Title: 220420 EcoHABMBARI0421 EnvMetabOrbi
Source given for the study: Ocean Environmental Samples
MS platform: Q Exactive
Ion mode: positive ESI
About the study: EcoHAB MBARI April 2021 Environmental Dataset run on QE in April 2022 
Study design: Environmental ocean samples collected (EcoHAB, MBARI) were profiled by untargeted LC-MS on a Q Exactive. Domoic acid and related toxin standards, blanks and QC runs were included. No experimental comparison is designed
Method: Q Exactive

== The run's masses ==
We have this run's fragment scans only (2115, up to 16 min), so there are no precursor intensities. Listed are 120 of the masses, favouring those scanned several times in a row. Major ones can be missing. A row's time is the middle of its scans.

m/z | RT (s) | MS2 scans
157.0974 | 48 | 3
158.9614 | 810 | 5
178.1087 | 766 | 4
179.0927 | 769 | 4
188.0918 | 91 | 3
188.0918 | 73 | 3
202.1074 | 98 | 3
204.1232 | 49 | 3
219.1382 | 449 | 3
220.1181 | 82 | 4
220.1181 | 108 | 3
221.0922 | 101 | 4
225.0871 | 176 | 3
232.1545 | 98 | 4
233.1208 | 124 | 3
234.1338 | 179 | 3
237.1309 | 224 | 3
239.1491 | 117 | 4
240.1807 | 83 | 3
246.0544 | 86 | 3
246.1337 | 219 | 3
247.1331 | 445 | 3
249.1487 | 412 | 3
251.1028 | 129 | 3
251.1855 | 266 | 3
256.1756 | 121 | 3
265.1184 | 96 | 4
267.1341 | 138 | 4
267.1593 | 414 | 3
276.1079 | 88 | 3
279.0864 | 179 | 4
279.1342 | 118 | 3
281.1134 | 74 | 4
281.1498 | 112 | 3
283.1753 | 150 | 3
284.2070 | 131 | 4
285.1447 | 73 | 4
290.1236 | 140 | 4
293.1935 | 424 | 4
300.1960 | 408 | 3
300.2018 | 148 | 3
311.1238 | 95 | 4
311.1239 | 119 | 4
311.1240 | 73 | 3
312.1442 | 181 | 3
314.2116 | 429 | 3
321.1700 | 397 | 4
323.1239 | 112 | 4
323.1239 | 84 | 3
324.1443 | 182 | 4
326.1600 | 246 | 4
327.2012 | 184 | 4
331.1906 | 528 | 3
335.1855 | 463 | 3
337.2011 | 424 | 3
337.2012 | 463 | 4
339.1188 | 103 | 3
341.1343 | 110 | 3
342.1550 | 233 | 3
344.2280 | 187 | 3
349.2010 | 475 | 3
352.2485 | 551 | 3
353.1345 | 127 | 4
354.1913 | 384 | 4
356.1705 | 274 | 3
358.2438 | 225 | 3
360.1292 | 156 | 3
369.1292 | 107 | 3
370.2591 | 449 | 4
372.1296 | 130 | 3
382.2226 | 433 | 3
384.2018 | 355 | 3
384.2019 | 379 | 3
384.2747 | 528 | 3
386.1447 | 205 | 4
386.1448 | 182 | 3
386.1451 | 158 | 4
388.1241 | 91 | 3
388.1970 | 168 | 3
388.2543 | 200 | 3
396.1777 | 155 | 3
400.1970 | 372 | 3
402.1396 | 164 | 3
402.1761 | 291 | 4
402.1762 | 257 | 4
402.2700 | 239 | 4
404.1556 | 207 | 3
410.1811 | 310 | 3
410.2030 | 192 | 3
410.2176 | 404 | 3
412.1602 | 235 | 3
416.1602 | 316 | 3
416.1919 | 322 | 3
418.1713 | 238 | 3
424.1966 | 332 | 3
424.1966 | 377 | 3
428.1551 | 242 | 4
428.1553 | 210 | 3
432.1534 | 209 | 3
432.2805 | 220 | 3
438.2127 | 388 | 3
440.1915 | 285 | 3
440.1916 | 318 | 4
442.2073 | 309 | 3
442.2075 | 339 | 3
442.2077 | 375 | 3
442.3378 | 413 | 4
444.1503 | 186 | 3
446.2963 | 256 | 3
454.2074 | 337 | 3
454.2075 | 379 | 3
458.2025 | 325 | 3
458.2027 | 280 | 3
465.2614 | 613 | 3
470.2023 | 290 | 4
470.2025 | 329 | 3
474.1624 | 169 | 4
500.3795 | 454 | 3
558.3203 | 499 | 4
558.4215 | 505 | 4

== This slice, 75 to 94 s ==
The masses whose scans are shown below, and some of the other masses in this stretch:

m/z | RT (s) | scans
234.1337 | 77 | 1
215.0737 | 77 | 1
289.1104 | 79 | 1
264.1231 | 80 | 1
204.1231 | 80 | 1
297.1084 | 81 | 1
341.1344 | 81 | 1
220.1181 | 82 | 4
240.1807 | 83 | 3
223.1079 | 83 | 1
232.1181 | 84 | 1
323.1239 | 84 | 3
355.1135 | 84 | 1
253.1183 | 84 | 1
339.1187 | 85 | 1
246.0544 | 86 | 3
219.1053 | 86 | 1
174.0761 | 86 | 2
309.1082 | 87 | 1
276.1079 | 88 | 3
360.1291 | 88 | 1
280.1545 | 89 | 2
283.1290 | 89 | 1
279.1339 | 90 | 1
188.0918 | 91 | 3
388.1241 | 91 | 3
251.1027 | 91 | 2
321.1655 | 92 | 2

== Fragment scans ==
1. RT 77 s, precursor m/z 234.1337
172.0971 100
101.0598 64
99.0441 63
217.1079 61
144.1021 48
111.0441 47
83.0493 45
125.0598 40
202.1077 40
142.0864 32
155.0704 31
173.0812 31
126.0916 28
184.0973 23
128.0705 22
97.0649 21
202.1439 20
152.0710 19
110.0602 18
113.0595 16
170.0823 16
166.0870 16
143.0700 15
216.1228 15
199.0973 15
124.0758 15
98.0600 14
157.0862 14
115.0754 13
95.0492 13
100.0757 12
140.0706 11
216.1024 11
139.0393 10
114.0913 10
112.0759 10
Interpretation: Composition C10H20NO5+; not identified further. Estimated probability 0.99.
Peaks:
- 217.1079: C10H17O5+
- 216.1228: C10H18NO4+
- 202.1077: C9H16NO4+
- 199.0973: C10H15O4+
- 184.0973: C9H14NO3+
- 173.0812: C8H13O4+
- 172.0971: C8H14NO3+
- 170.0823: C8H12NO3+
- 166.0870: C9H12NO2+
- 157.0862: C8H13O3+
- 155.0704: C8H11O3+
- 152.0710: C8H10NO2+
- 144.1021: C7H14NO2+
- 143.0700: C7H11O3+
- 142.0864: C7H12NO2+
- 140.0706: C7H10NO2+
- 139.0393: C7H7O3+
- 128.0705: C6H10NO2+
- 126.0916: C7H12NO+
- 125.0598: C7H9O2+
- 124.0758: C7H10NO+
- 115.0754: C6H11O2+
- 114.0913: C6H12NO+
- 113.0595: C6H9O2+
- 112.0759: C6H10NO+
- 111.0441: C6H7O2+
- 110.0602: C6H8NO+
- 101.0598: C5H9O2+
- 100.0757: C5H10NO+
- 99.0441: C5H7O2+
- 98.0600: C5H8NO+
- 97.0649: C6H9O+
- 95.0492: C6H7O+
- 83.0493: C5H7O+

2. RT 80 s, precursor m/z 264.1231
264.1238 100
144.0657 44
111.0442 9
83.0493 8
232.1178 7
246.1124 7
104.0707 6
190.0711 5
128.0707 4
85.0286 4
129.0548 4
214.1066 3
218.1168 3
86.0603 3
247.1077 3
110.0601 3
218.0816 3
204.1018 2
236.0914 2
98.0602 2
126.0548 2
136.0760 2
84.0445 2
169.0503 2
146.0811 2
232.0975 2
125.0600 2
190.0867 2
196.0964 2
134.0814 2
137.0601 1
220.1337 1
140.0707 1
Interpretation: Composition C14H18NO4+; not identified further. Estimated probability 1.00.
Peaks:
- 264.1238: C14H18NO4+ precursor
- 246.1124: C14H16NO3+
- 236.0914: C12H14NO4+
- 218.0816: C12H12NO3+
- 204.1018: C12H14NO2+
- 144.0657: C6H10NO3+
- 136.0760: C8H10NO+
- 129.0548: C6H9O3+
- 128.0707: C6H10NO2+
- 126.0548: C6H8NO2+
- 111.0442: C6H7O2+
- 110.0601: C6H8NO+
- 104.0707: C4H10NO2+
- 98.0602: C5H8NO+
- 86.0603: C4H8NO+
- 85.0286: C4H5O2+
- 83.0493: C5H7O+

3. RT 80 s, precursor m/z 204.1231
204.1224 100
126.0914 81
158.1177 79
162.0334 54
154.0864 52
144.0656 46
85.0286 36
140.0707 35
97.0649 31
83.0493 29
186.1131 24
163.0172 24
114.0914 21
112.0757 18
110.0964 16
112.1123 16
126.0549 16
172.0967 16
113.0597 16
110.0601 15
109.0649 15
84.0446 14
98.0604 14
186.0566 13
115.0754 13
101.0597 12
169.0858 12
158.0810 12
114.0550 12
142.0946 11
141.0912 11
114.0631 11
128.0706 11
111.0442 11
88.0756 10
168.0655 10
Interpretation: Composition C9H18NO4+; not identified further. Estimated probability 1.00.
Peaks:
- 204.1224: C9H18NO4+ precursor
- 186.1131: C9H16NO3+
- 172.0967: C8H14NO3+
- 169.0858: C9H13O3+
- 158.1177: C8H16NO2+
- 158.0810: C7H12NO3+
- 154.0864: C8H12NO2+
- 144.0656: C6H10NO3+
- 141.0912: C8H13O2+
- 140.0707: C7H10NO2+
- 128.0706: C6H10NO2+
- 126.0914: C7H12NO+
- 126.0549: C6H8NO2+
- 115.0754: C6H11O2+
- 114.0914: C6H12NO+
- 114.0550: C5H8NO2+
- 113.0597: C6H9O2+
- 112.1123: C7H14N+
- 112.0757: C6H10NO+
- 111.0442: C6H7O2+
- 110.0964: C7H12N+
- 110.0601: C6H8NO+
- 109.0649: C7H9O+
- 101.0597: C5H9O2+
- 98.0604: C5H8NO+
- 97.0649: C6H9O+
- 88.0756: C4H10NO+
- 85.0286: C4H5O2+
- 84.0446: C4H6NO+
- 83.0493: C5H7O+

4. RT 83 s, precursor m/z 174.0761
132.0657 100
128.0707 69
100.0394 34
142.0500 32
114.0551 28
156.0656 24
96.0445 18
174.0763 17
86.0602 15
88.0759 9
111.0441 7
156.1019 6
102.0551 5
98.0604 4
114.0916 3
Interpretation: Composition C7H12NO4+; not identified further. Estimated probability 1.00.
Peaks:
- 174.0763: C7H12NO4+ precursor
- 156.0656: C7H10NO3+
- 142.0500: C6H8NO3+
- 132.0657: C5H10NO3+
- 128.0707: C6H10NO2+
- 114.0551: C5H8NO2+
- 111.0441: C6H7O2+
- 102.0551: C4H8NO2+
- 100.0394: C4H6NO2+
- 96.0445: C5H6NO+
- 88.0759: C4H10NO+
- 86.0602: C4H8NO+

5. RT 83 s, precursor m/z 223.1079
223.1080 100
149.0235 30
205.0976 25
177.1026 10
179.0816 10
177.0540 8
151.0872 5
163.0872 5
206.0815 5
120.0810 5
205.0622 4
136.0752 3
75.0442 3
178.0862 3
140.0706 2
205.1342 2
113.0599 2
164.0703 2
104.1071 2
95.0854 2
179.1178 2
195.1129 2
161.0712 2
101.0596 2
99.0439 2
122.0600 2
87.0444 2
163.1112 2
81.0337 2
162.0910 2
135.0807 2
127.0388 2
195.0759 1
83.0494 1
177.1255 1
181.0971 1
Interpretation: Composition C11H15N2O3+; not identified further. Estimated probability 1.00.
Peaks:
- 223.1080: C11H15N2O3+ precursor
- 206.0815: C11H12NO3+
- 205.0976: C11H13N2O2+
- 195.1129: C10H15N2O2+
- 195.0759: C9H11N2O3+
- 181.0971: C9H13N2O2+
- 179.1178: C10H15N2O+
- 179.0816: C9H11N2O2+
- 178.0862: C10H12NO2+
- 177.1026: C10H13N2O+
- 177.0540: C10H9O3+
- 164.0703: C9H10NO2+
- 163.0872: C9H11N2O+
- 162.0910: C10H12NO+
- 161.0712: C9H9N2O+
- 151.0872: C8H11N2O+
- 149.0235: C8H5O3+
- 140.0706: C7H10NO2+
- 136.0752: C8H10NO+
- 135.0807: C9H11O+
- 127.0388: C6H7O3+
- 122.0600: C7H8NO+
- 120.0810: C8H10N+
- 113.0599: C6H9O2+
- 101.0596: C5H9O2+
- 99.0439: C5H7O2+
- 95.0854: C7H11+
- 87.0444: C4H7O2+
- 83.0494: C5H7O+
- 81.0337: C5H5O+
- 75.0442: C3H7O2+

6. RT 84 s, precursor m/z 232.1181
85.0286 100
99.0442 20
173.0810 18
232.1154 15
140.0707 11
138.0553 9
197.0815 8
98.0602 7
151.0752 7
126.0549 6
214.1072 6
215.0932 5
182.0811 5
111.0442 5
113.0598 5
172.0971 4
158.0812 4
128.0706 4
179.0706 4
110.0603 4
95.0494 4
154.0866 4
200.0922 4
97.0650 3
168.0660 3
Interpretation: Composition C10H18NO5+; not identified further. Estimated probability 1.00.
Peaks:
- 214.1072: C10H16NO4+
- 197.0815: C10H13O4+
- 182.0811: C9H12NO3+
- 173.0810: C8H13O4+
- 172.0971: C8H14NO3+
- 158.0812: C7H12NO3+
- 151.0752: C9H11O2+
- 140.0707: C7H10NO2+
- 138.0553: C7H8NO2+
- 128.0706: C6H10NO2+
- 126.0549: C6H8NO2+
- 113.0598: C6H9O2+
- 111.0442: C6H7O2+
- 99.0442: C5H7O2+
- 98.0602: C5H8NO+
- 85.0286: C4H5O2+

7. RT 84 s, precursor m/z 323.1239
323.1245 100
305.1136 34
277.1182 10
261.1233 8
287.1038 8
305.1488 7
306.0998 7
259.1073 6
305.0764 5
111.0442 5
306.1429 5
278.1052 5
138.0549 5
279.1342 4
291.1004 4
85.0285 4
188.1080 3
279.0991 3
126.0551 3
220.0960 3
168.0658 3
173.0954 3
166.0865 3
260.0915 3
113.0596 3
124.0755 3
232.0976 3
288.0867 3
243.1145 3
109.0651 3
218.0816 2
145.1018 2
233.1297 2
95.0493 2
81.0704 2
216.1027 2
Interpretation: Composition C15H19N2O6+; not identified further. Estimated probability 0.99.
Peaks:
- 323.1245: C15H19N2O6+ precursor
- 305.1136: C15H17N2O5+
- 288.0867: C15H14NO5+
- 287.1038: C15H15N2O4+
- 279.1342: C14H19N2O4+
- 277.1182: C14H17N2O4+
- 261.1233: C14H17N2O3+
- 260.0915: C14H14NO4+
- 259.1073: C14H15N2O3+
- 233.1297: C13H17N2O2+
- 232.0976: C13H14NO3+
- 218.0816: C12H12NO3+
- 216.1027: C13H14NO2+
- 188.1080: C12H14NO+
- 173.0954: C12H13O+
- 168.0658: C8H10NO3+
- 166.0865: C9H12NO2+
- 145.1018: C11H13+
- 138.0549: C7H8NO2+
- 126.0551: C6H8NO2+
- 124.0755: C7H10NO+
- 113.0596: C6H9O2+
- 111.0442: C6H7O2+
- 109.0651: C7H9O+
- 95.0493: C6H7O+
- 85.0285: C4H5O2+
- 81.0704: C6H9+

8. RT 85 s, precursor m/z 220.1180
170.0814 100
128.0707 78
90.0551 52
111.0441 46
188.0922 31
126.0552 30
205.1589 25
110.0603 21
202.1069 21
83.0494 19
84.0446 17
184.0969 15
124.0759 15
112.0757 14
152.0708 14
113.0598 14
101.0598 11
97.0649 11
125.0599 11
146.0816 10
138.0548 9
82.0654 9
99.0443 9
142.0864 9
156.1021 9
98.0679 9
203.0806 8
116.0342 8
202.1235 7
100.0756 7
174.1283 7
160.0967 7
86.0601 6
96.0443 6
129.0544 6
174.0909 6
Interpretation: Composition C9H18NO5+; not identified further. Estimated probability 1.00. Likely class: Organooxygen compounds.
Peaks:
- 202.1069: C9H16NO4+
- 188.0922: C8H14NO4+
- 184.0969: C9H14NO3+
- 170.0814: C8H12NO3+
- 160.0967: C7H14NO3+
- 156.1021: C8H14NO2+
- 152.0708: C8H10NO2+
- 146.0816: C6H12NO3+
- 142.0864: C7H12NO2+
- 138.0548: C7H8NO2+
- 129.0544: C6H9O3+
- 128.0707: C6H10NO2+
- 126.0552: C6H8NO2+
- 125.0599: C7H9O2+
- 124.0759: C7H10NO+
- 116.0342: C4H6NO3+
- 113.0598: C6H9O2+
- 112.0757: C6H10NO+
- 111.0441: C6H7O2+
- 110.0603: C6H8NO+
- 101.0598: C5H9O2+
- 100.0756: C5H10NO+
- 99.0443: C5H7O2+
- 97.0649: C6H9O+
- 96.0443: C5H6NO+
- 90.0551: C3H8NO2+
- 86.0601: C4H8NO+
- 84.0446: C4H6NO+
- 83.0494: C5H7O+
- 82.0654: C5H8N+

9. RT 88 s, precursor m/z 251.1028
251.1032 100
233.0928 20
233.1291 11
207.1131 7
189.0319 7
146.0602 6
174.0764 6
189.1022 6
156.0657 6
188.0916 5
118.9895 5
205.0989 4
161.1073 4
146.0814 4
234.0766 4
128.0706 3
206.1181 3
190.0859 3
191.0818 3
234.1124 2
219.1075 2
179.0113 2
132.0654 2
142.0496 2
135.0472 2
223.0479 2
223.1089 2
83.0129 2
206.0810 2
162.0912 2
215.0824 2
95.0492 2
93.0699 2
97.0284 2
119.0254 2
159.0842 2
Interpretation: Composition C12H15N2O4+; not identified further. Estimated probability 0.99.
Peaks:
- 251.1032: C12H15N2O4+ precursor
- 234.0766: C12H12NO4+
- 233.0928: C12H13N2O3+
- 223.1089: C11H15N2O3+
- 215.0824: C12H11N2O2+
- 207.1131: C11H15N2O2+
- 206.0810: C11H12NO3+
- 191.0818: C10H11N2O2+
- 190.0859: C11H12NO2+
- 189.1022: C11H13N2O+
- 174.0764: C7H12NO4+
- 162.0912: C10H12NO+
- 161.1073: C10H13N2+
- 156.0657: C7H10NO3+
- 146.0814: C6H12NO3+
- 146.0602: C9H8NO+
- 142.0496: C6H8NO3+
- 132.0654: C5H10NO3+
- 128.0706: C6H10NO2+
- 97.0284: C5H5O2+
- 95.0492: C6H7O+
- 93.0699: C7H9+
- 83.0129: C4H3O2+

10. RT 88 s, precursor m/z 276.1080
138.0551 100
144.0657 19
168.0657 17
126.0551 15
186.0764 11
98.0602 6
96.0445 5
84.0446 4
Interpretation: Composition C11H18NO7+; not identified further. Estimated probability 1.00. Likely class: Organooxygen compounds.
Peaks:
- 186.0764: C8H12NO4+
- 168.0657: C8H10NO3+
- 144.0657: C6H10NO3+
- 138.0551: C7H8NO2+
- 126.0551: C6H8NO2+
- 98.0602: C5H8NO+
- 96.0445: C5H6NO+
- 84.0446: C4H6NO+

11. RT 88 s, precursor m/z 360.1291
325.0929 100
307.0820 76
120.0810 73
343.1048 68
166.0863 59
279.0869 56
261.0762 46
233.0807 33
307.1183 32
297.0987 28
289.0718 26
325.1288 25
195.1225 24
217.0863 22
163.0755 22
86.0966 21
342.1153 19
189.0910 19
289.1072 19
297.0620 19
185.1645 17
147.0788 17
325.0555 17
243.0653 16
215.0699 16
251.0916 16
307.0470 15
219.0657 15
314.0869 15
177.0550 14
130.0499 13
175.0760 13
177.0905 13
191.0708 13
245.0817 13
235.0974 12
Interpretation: Composition C15H22NO9+; not identified further. Estimated probability 0.99.
Peaks:
- 325.0929: C15H17O8+
- 314.0869: C13H16NO8+
- 307.0820: C15H15O7+
- 289.0718: C15H13O6+
- 279.0869: C14H15O6+
- 261.0762: C14H13O5+
- 251.0916: C13H15O5+
- 245.0817: C14H13O4+
- 243.0653: C14H11O4+
- 235.0974: C13H15O4+
- 233.0807: C13H13O4+
- 219.0657: C12H11O4+
- 217.0863: C13H13O3+
- 215.0699: C13H11O3+
- 191.0708: C11H11O3+
- 189.0910: C12H13O2+
- 177.0905: C11H13O2+
- 177.0550: C10H9O3+
- 175.0760: C11H11O2+
- 166.0863: C9H12NO2+
- 163.0755: C10H11O2+

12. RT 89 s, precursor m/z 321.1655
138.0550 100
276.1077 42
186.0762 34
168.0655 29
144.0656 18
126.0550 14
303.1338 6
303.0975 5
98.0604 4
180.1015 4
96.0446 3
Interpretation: Composition C13H25N2O7+; not identified further. Estimated probability 1.00.
Peaks:
- 276.1077: C11H18NO7+
- 186.0762: C8H12NO4+
- 168.0655: C8H10NO3+
- 144.0656: C6H10NO3+
- 138.0550: C7H8NO2+
- 126.0550: C6H8NO2+
- 98.0604: C5H8NO+

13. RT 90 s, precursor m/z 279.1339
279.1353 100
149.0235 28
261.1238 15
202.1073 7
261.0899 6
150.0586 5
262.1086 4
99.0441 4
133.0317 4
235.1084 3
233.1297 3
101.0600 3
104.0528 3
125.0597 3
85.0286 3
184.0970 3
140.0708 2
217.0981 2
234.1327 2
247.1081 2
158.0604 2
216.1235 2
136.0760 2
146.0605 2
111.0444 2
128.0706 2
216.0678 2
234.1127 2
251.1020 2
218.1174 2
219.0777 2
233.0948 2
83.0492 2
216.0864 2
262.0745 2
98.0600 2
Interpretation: Composition C14H19N2O4+; not identified further. Estimated probability 0.94.
Peaks:
- 279.1353: C14H19N2O4+ precursor
- 262.1086: C14H16NO4+
- 261.1238: C14H17N2O3+
- 251.1020: C12H15N2O4+
- 247.1081: C13H15N2O3+
- 235.1084: C12H15N2O3+
- 234.1127: C13H16NO3+
- 233.1297: C13H17N2O2+
- 218.1174: C13H16NO2+
- 217.0981: C12H13N2O2+
- 202.1073: C9H16NO4+
- 184.0970: C9H14NO3+
- 158.0604: C10H8NO+
- 149.0235: C8H5O3+
- 146.0605: C9H8NO+
- 140.0708: C7H10NO2+
- 136.0760: C8H10NO+
- 128.0706: C6H10NO2+
- 125.0597: C7H9O2+
- 111.0444: C6H7O2+
- 101.0600: C5H9O2+
- 99.0441: C5H7O2+
- 98.0600: C5H8NO+
- 85.0286: C4H5O2+
- 83.0492: C5H7O+

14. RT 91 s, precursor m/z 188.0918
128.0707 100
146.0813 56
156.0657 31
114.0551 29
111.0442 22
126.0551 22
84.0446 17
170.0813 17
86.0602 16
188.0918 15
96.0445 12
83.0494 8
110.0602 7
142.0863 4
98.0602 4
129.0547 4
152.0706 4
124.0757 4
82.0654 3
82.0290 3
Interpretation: Composition C8H14NO4+; not identified further. Estimated probability 1.00. Likely class: Organooxygen compounds. Possibly formed in the source.
Peaks:
- 188.0918: C8H14NO4+ precursor
- 170.0813: C8H12NO3+
- 156.0657: C7H10NO3+
- 146.0813: C6H12NO3+
- 142.0863: C7H12NO2+
- 128.0707: C6H10NO2+
- 126.0551: C6H8NO2+
- 114.0551: C5H8NO2+
- 111.0442: C6H7O2+
- 110.0602: C6H8NO+
- 98.0602: C5H8NO+
- 96.0445: C5H6NO+
- 86.0602: C4H8NO+
- 84.0446: C4H6NO+
- 83.0494: C5H7O+

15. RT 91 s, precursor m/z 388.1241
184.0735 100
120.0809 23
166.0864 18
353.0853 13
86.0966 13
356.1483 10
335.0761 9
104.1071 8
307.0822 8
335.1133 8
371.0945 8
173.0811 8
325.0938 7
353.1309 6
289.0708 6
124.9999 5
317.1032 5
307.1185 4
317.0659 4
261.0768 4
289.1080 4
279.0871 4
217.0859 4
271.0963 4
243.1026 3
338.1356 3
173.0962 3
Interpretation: Precursor ion composition C16H22NO10+; no structure assigned.
Peaks:
- 335.0761: C16H15O8+
- 317.0659: C16H13O7+
- 307.0822: C15H15O7+
- 289.0708: C15H13O6+
- 261.0768: C14H13O5+
- 173.0811: C8H13O4+
- 166.0864: C9H12NO2+
- 120.0809: C8H10N+
- 104.1071: C5H14NO+
- 86.0966: C5H12N+

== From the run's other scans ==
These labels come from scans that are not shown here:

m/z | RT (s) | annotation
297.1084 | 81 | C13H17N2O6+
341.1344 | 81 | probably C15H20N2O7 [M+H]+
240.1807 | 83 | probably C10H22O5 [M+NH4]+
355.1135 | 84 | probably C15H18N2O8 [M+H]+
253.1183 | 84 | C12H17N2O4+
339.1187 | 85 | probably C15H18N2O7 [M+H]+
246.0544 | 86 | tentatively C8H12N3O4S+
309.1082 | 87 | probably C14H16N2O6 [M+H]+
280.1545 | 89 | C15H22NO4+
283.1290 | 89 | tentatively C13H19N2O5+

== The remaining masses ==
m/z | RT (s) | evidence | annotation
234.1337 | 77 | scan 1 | C10H20NO5+
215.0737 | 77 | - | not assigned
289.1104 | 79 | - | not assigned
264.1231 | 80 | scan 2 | C14H18NO4+
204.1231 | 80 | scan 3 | C9H18NO4+
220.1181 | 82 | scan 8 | C9H18NO5+
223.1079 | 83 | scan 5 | C11H15N2O3+
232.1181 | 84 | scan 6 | C10H18NO5+
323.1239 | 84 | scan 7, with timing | probably [M+H-H2O]+ of the molecule that gives 341.1344 (C15H20N2O7)
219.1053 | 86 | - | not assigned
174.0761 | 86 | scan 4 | C7H12NO4+
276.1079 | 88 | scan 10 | C11H18NO7+
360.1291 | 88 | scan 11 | C15H22NO9+
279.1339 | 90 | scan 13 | C14H19N2O4+
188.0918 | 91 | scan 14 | C8H14NO4+
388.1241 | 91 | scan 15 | C16H22NO10+
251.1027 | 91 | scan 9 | C12H15N2O4+
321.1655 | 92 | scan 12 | C13H25N2O7+

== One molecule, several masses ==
- At 81 s, 2 masses probably come from one molecule, C15H20N2O7: 341.1344 [M+H]+ and 323.1239 [M+H-H2O]+.